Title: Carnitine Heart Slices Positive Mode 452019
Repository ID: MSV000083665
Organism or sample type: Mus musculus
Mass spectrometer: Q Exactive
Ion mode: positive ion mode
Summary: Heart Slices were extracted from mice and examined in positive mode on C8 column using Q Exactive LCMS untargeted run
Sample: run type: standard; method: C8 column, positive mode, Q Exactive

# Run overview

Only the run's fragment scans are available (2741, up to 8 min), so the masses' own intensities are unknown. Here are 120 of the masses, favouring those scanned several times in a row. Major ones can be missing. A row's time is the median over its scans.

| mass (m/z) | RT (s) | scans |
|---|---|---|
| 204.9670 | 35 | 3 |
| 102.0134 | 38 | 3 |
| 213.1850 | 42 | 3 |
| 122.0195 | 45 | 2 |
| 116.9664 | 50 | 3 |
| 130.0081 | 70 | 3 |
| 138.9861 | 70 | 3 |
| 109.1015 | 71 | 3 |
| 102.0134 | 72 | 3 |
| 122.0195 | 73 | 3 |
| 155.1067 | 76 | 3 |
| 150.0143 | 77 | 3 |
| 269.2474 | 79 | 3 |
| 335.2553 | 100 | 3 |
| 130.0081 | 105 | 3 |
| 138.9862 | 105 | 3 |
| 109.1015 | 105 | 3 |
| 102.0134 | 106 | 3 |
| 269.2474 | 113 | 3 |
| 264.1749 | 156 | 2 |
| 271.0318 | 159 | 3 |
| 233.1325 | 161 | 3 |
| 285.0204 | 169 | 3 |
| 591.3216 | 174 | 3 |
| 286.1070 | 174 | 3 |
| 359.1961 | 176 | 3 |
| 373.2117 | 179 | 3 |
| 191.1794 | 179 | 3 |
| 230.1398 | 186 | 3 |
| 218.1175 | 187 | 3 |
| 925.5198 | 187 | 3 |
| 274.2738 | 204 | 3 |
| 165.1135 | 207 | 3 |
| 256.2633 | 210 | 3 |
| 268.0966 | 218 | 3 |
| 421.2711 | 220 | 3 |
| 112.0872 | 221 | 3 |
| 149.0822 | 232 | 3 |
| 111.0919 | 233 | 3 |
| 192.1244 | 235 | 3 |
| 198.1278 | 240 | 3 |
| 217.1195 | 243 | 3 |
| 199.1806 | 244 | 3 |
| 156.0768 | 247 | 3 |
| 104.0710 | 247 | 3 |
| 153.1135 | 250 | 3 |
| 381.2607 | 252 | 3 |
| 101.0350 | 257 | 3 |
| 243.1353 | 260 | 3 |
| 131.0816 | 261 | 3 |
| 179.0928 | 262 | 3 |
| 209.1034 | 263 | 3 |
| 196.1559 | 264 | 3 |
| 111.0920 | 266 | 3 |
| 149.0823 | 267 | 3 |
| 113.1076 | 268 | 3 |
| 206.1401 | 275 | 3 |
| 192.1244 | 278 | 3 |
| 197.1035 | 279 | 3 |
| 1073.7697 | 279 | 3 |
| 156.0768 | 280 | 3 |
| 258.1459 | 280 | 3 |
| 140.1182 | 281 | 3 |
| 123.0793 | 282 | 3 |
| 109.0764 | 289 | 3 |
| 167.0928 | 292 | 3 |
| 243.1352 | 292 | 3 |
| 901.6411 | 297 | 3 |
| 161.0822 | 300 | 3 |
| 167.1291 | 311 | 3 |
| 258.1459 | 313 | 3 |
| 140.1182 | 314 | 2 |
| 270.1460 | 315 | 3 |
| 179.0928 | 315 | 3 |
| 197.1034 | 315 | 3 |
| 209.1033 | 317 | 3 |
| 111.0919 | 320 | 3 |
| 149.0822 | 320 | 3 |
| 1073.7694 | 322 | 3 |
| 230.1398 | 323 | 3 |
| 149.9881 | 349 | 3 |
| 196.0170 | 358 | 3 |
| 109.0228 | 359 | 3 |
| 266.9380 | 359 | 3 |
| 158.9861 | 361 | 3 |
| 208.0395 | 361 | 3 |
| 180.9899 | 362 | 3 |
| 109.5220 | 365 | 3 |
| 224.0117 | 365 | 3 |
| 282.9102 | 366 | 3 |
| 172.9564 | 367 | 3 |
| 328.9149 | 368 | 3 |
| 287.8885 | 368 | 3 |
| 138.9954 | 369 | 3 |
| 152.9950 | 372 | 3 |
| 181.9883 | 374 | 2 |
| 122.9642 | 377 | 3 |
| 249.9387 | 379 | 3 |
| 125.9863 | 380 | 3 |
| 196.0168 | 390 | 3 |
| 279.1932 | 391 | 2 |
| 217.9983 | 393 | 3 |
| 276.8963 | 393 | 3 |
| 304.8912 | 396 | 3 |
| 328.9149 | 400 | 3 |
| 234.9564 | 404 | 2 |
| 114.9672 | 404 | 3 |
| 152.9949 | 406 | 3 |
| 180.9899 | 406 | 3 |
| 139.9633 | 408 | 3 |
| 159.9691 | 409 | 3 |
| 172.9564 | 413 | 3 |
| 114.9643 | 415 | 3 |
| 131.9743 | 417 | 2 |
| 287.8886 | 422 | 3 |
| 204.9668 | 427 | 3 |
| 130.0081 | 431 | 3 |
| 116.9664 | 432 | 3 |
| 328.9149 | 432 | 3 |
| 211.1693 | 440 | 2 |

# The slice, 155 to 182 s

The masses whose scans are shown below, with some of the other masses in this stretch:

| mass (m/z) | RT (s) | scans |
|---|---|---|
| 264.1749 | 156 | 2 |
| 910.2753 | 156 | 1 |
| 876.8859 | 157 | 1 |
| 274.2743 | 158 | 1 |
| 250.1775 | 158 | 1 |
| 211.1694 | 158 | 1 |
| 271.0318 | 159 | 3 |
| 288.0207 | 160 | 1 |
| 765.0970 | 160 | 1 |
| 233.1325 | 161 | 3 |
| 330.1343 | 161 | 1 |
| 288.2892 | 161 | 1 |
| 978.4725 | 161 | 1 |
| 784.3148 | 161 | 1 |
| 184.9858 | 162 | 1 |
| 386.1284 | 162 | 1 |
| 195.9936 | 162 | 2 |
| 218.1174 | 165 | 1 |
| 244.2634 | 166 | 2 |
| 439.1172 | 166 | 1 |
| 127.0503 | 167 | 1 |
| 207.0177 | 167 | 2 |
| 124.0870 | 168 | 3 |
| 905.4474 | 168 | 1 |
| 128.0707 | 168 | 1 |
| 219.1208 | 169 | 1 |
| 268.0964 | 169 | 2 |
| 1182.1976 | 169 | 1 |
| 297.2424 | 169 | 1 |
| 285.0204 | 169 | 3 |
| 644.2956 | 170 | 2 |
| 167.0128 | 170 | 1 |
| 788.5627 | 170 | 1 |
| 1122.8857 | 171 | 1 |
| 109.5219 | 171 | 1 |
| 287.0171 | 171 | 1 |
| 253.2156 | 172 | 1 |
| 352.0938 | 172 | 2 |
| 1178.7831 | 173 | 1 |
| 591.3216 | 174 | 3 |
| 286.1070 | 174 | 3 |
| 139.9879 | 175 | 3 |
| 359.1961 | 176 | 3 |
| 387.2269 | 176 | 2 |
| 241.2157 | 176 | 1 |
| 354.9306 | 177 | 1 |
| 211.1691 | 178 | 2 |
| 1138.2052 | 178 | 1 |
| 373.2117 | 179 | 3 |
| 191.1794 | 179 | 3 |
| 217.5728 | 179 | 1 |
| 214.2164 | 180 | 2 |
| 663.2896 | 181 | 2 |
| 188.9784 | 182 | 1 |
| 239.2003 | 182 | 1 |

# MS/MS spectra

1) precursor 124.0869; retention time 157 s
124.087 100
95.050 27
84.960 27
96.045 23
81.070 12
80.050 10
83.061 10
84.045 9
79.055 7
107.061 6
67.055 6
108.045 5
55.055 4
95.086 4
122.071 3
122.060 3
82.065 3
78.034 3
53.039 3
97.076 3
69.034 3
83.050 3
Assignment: Ion formula C6H10N3+; adduct and structure open.

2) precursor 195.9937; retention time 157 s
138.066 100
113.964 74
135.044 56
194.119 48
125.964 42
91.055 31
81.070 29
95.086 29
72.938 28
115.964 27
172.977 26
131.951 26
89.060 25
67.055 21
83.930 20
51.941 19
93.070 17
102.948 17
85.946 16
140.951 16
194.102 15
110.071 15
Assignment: Likely inorganic or metal-containing ion.

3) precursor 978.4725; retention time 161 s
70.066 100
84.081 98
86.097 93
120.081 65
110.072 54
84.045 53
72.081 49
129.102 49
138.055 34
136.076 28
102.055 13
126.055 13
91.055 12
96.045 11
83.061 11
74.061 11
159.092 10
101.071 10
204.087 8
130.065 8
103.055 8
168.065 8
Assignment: Small ions: 168.065 C8H10NO3+, 159.092 C10H11N2+, 138.055 C7H8NO2+, 136.076 C8H10NO+, 130.065 C9H8N+, 129.102 C6H13N2O+, 126.055 C6H8NO2+, 120.081 C8H10N+, 110.072 C5H8N3+, 103.055 C8H7+, 102.055 C4H8NO2+, 101.071 C4H9N2O+, 96.045 C5H6NO+, 91.055 C7H7+, 86.097 C5H12N+, 84.081 C5H10N+, 84.045 C4H6NO+, 83.061 C4H7N2+, 74.061 C3H8NO+, 72.081 C4H10N+, 70.066 C4H8N+. Commonly read as 136.076 (tyrosine immonium), 120.081 (phenylalanine immonium), 110.072 (histidine immonium), though other structures fit.

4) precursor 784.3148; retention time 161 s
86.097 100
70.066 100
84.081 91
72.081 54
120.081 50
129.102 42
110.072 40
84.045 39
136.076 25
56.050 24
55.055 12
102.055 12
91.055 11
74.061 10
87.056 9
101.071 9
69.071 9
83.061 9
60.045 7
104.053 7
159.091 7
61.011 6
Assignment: Small ions: 159.091 C10H11N2+, 136.076 C8H10NO+, 129.102 C6H13N2O+, 120.081 C8H10N+, 110.072 C5H8N3+, 102.055 C4H8NO2+, 101.071 C4H9N2O+, 91.055 C7H7+, 87.056 C3H7N2O+, 86.097 C5H12N+, 84.081 C5H10N+, 84.045 C4H6NO+, 83.061 C4H7N2+, 74.061 C3H8NO+, 72.081 C4H10N+, 70.066 C4H8N+. Commonly read as 136.076 (tyrosine immonium), 120.081 (phenylalanine immonium), 110.072 (histidine immonium), though other structures fit.

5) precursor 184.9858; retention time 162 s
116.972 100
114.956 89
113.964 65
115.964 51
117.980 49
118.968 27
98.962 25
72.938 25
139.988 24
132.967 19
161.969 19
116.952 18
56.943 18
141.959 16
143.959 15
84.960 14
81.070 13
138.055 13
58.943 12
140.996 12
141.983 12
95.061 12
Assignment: Likely inorganic or metal-containing ion.

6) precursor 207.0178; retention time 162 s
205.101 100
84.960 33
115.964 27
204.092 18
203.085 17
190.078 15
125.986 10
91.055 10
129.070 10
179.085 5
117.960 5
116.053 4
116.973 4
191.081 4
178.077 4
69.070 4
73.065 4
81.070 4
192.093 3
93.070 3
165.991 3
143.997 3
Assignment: Likely inorganic or metal-containing ion. A better scan would help confirm this.

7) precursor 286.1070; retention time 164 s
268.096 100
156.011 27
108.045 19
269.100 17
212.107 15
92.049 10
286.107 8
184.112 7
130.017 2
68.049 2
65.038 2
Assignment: Tentatively Coumarin 343, O=C(O)c1cc2cc3c4c(c2oc1=O)CCCN4CCC3 (C16H15NO4, [M+H]+).
Candidates for C16H15NO4 [M+H]+, with the chance of each: Coumarin 343, O=C(O)c1cc2cc3c4c(c2oc1=O)CCCN4CCC3: 0.70; O=C(O)c1cc2c3c4c(cc2oc1=O)CCCN4CCC3: 0.03; something else: 0.27
Assigned peaks: 92.049: C6H6N+; 108.045: C6H6NO+; 184.112: C13H14N+; 212.107: C14H14NO+ loss of C2H2O3; 268.096: C16H14NO3+ loss of H2O; 286.107: C16H16NO4+ precursor

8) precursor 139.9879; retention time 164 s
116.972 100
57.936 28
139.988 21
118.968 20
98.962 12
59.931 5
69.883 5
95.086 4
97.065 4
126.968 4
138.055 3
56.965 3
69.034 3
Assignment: Likely inorganic or metal-containing ion.

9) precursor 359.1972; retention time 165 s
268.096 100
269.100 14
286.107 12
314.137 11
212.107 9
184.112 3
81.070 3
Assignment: Ion formula C20H27N2O4+; adduct and structure open. Some main peaks are unassigned, so the spectrum may be mixed.

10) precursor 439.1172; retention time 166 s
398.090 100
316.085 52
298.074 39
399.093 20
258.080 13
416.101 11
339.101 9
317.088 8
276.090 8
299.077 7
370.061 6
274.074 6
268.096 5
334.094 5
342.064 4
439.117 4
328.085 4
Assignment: Formula candidates: C19H23N2O8S+, score 0.10.

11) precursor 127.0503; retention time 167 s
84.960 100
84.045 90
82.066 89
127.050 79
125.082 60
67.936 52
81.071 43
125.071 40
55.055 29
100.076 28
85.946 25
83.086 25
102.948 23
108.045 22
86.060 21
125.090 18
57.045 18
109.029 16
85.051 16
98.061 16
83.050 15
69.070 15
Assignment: Ion formula probably C5H7N2O2+. This spectrum alone may not be enough to confirm it. Some main peaks are unassigned, so the spectrum may be mixed.

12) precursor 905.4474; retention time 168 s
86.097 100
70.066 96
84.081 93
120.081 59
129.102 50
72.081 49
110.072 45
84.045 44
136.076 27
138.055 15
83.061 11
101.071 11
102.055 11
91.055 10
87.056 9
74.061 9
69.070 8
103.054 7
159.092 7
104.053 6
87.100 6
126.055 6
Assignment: Small ions: 159.092 C10H11N2+, 138.055 C7H8NO2+, 136.076 C8H10NO+, 129.102 C6H13N2O+, 126.055 C6H8NO2+, 120.081 C8H10N+, 110.072 C5H8N3+, 103.054 C8H7+, 102.055 C4H8NO2+, 101.071 C4H9N2O+, 91.055 C7H7+, 87.056 C3H7N2O+, 86.097 C5H12N+, 84.081 C5H10N+, 84.045 C4H6NO+, 83.061 C4H7N2+, 74.061 C3H8NO+, 72.081 C4H10N+, 70.066 C4H8N+, 69.070 C5H9+. Commonly read as 136.076 (tyrosine immonium), 120.081 (phenylalanine immonium), 110.072 (histidine immonium), though other structures fit.

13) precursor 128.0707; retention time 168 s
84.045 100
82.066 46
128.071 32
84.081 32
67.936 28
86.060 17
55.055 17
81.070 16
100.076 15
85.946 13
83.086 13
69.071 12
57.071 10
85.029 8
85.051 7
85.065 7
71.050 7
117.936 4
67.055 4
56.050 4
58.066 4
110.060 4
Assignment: Ion formula C6H10NO2+; adduct and structure open.
Assigned peaks: 55.055: C4H7+ loss of C2H3NO2; 56.050: C3H6N+ loss of C3H4O2; 57.071: C4H9+ loss of C2HNO2; 58.066: C3H8N+ loss of C3H2O2; 67.055: C5H7+ loss of CH3NO2; 69.071: C5H9+ loss of CHNO2; 71.050: C4H7O+ loss of C2H3NO; 82.066: C5H8N+ loss of CH2O2; 84.045: C4H6NO+ loss of C2H4O; 84.081: C5H10N+ loss of CO2; 85.029: C4H5O2+ loss of C2H5N; 85.065: C5H9O+ loss of HNCO; 86.060: C4H8NO+ loss of C2H2O; 100.076: C5H10NO+ loss of CO; 128.071: C6H10NO2+ precursor

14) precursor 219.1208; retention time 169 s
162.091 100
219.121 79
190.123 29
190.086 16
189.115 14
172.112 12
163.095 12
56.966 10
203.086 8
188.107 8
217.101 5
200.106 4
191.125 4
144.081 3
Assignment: Ion C13H16NO2+, likely [M+H]+ of C13H15NO2; structure open. What was isolated is the M+1 isotope of that ion.

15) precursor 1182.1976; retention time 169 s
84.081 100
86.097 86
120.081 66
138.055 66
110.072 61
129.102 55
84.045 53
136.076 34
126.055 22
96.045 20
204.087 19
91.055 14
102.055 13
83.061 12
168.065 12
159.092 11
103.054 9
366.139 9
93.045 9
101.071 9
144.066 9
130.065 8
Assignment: Small ions: 168.065 C8H10NO3+, 159.092 C10H11N2+, 144.066 C6H10NO3+, 138.055 C7H8NO2+, 136.076 C8H10NO+, 130.065 C9H8N+, 129.102 C6H13N2O+, 126.055 C6H8NO2+, 120.081 C8H10N+, 110.072 C5H8N3+, 103.054 C8H7+, 102.055 C4H8NO2+, 101.071 C4H9N2O+, 96.045 C5H6NO+, 93.045 C5H5N2+, 91.055 C7H7+, 86.097 C5H12N+, 84.081 C5H10N+, 84.045 C4H6NO+, 83.061 C4H7N2+. Commonly read as 136.076 (tyrosine immonium), 120.081 (phenylalanine immonium), 110.072 (histidine immonium), though other structures fit.

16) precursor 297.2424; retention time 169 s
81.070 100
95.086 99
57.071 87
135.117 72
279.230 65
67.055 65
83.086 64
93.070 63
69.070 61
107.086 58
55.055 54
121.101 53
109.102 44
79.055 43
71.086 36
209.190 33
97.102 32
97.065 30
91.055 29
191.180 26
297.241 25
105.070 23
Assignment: Ion formula C18H33O3+; adduct and structure open.
Assigned peaks: 55.055: C4H7+; 57.071: C4H9+; 67.055: C5H7+; 69.070: C5H9+; 71.086: C5H11+; 79.055: C6H7+; 81.070: C6H9+; 83.086: C6H11+; 91.055: C7H7+; 93.070: C7H9+; 95.086: C7H11+; 97.065: C6H9O+; 97.102: C7H13+; 105.070: C8H9+; 107.086: C8H11+; 109.102: C8H13+; 121.101: C9H13+; 135.117: C10H15+; 191.180: C14H23+; 209.190: C14H25O+ loss of C4H8O2; 297.241: C18H33O3+ precursor

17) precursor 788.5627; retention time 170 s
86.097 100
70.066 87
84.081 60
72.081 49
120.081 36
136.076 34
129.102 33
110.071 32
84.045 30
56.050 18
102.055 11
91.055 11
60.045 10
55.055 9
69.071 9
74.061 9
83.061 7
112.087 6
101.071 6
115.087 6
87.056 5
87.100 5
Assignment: Small ions: 136.076 C8H10NO+, 129.102 C6H13N2O+, 120.081 C8H10N+, 115.087 C5H11N2O+, 112.087 C5H10N3+, 110.071 C5H8N3+, 102.055 C4H8NO2+, 101.071 C4H9N2O+, 91.055 C7H7+, 87.056 C3H7N2O+, 86.097 C5H12N+, 84.081 C5H10N+, 84.045 C4H6NO+, 83.061 C4H7N2+, 74.061 C3H8NO+, 72.081 C4H10N+, 70.066 C4H8N+. Commonly read as 136.076 (tyrosine immonium), 120.081 (phenylalanine immonium), 110.071 (histidine immonium), though other structures fit.

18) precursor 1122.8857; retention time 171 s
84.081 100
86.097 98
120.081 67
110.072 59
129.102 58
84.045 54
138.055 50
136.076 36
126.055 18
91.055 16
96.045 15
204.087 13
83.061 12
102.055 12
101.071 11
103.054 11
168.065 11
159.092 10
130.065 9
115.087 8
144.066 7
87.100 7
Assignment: Small ions: 168.065 C8H10NO3+, 159.092 C10H11N2+, 144.066 C6H10NO3+, 138.055 C7H8NO2+, 136.076 C8H10NO+, 130.065 C9H8N+, 129.102 C6H13N2O+, 126.055 C6H8NO2+, 120.081 C8H10N+, 115.087 C5H11N2O+, 110.072 C5H8N3+, 103.054 C8H7+, 102.055 C4H8NO2+, 101.071 C4H9N2O+, 96.045 C5H6NO+, 91.055 C7H7+, 86.097 C5H12N+, 84.081 C5H10N+, 84.045 C4H6NO+, 83.061 C4H7N2+. Commonly read as 136.076 (tyrosine immonium), 120.081 (phenylalanine immonium), 110.072 (histidine immonium), though other structures fit.

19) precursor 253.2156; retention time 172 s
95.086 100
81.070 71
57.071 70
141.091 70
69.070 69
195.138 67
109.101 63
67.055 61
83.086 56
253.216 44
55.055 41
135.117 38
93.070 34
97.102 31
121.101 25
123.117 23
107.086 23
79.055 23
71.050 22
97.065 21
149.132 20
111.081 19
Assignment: Ion formula C16H29O2+; adduct and structure open.
Assigned peaks: 55.055: C4H7+; 57.071: C4H9+; 67.055: C5H7+; 69.070: C5H9+; 71.050: C4H7O+; 79.055: C6H7+; 81.070: C6H9+; 83.086: C6H11+; 93.070: C7H9+; 95.086: C7H11+; 97.065: C6H9O+; 97.102: C7H13+; 107.086: C8H11+; 109.101: C8H13+; 111.081: C7H11O+; 121.101: C9H13+; 123.117: C9H15+; 135.117: C10H15+; 141.091: C8H13O2+; 149.132: C11H17+; 195.138: C12H19O2+ loss of C4H10; 253.216: C16H29O2+ precursor

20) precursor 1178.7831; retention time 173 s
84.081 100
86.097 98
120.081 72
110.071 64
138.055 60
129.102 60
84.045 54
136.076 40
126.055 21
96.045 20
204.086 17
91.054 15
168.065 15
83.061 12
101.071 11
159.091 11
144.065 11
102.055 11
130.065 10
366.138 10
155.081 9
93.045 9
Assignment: Small ions: 159.091 C10H11N2+, 144.065 C6H10NO3+, 138.055 C7H8NO2+, 136.076 C8H10NO+, 130.065 C9H8N+, 129.102 C6H13N2O+, 126.055 C6H8NO2+, 120.081 C8H10N+, 110.071 C5H8N3+, 102.055 C4H8NO2+, 101.071 C4H9N2O+, 96.045 C5H6NO+, 93.045 C5H5N2+, 91.054 C7H7+, 86.097 C5H12N+, 84.081 C5H10N+, 84.045 C4H6NO+, 83.061 C4H7N2+. Commonly read as 136.076 (tyrosine immonium), 120.081 (phenylalanine immonium), 110.071 (histidine immonium), though other structures fit.

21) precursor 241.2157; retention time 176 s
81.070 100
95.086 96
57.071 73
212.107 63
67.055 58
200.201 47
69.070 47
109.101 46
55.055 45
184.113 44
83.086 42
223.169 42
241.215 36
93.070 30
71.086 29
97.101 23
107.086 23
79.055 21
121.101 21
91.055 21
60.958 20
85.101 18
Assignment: Ion C15H29O2+, likely [M+H]+ of C15H28O2; structure open.
Assigned peaks: 55.055: C4H7+; 57.071: C4H9+; 67.055: C5H7+; 69.070: C5H9+; 71.086: C5H11+; 79.055: C6H7+; 81.070: C6H9+; 83.086: C6H11+; 85.101: C6H13+; 91.055: C7H7+; 93.070: C7H9+; 95.086: C7H11+; 97.101: C7H13+; 107.086: C8H11+; 109.101: C8H13+; 121.101: C9H13+; 241.215: C15H29O2+ precursor

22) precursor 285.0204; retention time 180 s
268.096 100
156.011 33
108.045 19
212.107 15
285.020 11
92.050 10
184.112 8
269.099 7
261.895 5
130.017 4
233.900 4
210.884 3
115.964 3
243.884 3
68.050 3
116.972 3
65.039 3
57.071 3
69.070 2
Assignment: Ion formula C10H10ClN4O2S+; adduct and structure open. Some main peaks are unassigned, so the spectrum may be mixed.

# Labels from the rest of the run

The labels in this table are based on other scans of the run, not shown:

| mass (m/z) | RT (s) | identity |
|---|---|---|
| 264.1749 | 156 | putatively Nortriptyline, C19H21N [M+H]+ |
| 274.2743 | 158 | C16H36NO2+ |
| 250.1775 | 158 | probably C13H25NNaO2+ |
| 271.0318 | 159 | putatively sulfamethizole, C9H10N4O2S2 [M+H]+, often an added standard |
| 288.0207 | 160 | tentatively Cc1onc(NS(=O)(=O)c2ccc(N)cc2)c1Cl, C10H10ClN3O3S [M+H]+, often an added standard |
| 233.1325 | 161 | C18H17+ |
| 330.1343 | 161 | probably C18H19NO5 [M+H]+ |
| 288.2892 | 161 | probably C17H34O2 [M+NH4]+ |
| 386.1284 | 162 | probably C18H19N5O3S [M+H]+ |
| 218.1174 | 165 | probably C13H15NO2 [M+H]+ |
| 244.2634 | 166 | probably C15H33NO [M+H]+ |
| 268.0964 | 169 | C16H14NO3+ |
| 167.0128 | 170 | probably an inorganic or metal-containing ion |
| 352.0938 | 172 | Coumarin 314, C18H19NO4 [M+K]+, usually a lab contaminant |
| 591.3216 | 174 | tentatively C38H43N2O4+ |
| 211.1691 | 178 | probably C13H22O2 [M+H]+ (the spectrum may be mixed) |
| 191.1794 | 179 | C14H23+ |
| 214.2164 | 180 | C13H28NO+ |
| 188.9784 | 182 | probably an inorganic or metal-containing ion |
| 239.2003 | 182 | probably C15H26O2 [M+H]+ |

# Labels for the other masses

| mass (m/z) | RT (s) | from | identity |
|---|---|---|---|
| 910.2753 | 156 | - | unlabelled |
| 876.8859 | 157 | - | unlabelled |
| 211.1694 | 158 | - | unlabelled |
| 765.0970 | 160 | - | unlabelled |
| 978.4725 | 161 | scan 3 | unlabelled |
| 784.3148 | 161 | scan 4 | unlabelled |
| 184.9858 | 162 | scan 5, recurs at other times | probably an inorganic or metal-containing ion (perhaps background, or a peak's tail) |
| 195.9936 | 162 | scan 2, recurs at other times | probably an inorganic or metal-containing ion (perhaps background, or a peak's tail) |
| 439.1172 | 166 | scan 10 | unlabelled |
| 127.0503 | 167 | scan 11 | tentatively C5H7N2O2+ (the spectrum may be mixed) |
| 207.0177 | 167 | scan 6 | probably an inorganic or metal-containing ion |
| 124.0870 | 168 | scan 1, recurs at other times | probably C6H10N3+ (perhaps background, or a peak's tail) |
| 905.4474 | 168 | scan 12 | unlabelled |
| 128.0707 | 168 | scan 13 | C6H10NO2+ |
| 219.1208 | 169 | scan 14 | perhaps an isotope peak of C13H16NO2+ |
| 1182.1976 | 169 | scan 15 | unlabelled |
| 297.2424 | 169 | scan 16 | C18H33O3+ |
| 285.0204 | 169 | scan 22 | probably C10H10ClN4O2S+ (the spectrum may be mixed) |
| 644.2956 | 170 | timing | probably [2M+NH4]+ of the molecule that gives 352.0938 (Coumarin 314), usually a lab contaminant |
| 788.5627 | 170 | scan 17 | unlabelled |
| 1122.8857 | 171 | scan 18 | unlabelled |
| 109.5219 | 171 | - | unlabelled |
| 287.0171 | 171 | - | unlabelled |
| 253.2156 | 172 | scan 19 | C16H29O2+ |
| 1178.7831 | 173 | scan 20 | unlabelled |
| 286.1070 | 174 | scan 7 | tentatively Coumarin 343, C16H15NO4 [M+H]+, usually a lab contaminant |
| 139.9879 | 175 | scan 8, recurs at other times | probably an inorganic or metal-containing ion (perhaps background, or a peak's tail) |
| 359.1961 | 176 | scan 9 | probably C20H27N2O4+ (the spectrum may be mixed) |
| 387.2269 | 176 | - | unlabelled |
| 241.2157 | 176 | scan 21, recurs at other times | probably C15H28O2 [M+H]+ (perhaps background, or a peak's tail) |
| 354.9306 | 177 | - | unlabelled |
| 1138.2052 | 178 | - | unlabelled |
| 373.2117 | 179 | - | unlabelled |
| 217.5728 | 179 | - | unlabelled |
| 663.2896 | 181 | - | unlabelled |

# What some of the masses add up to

- At 172 s, 2 masses probably come from one molecule, Coumarin 314 (C18H19NO4), usually a lab contaminant: 352.0938 [M+K]+ and 644.2956 [2M+NH4]+.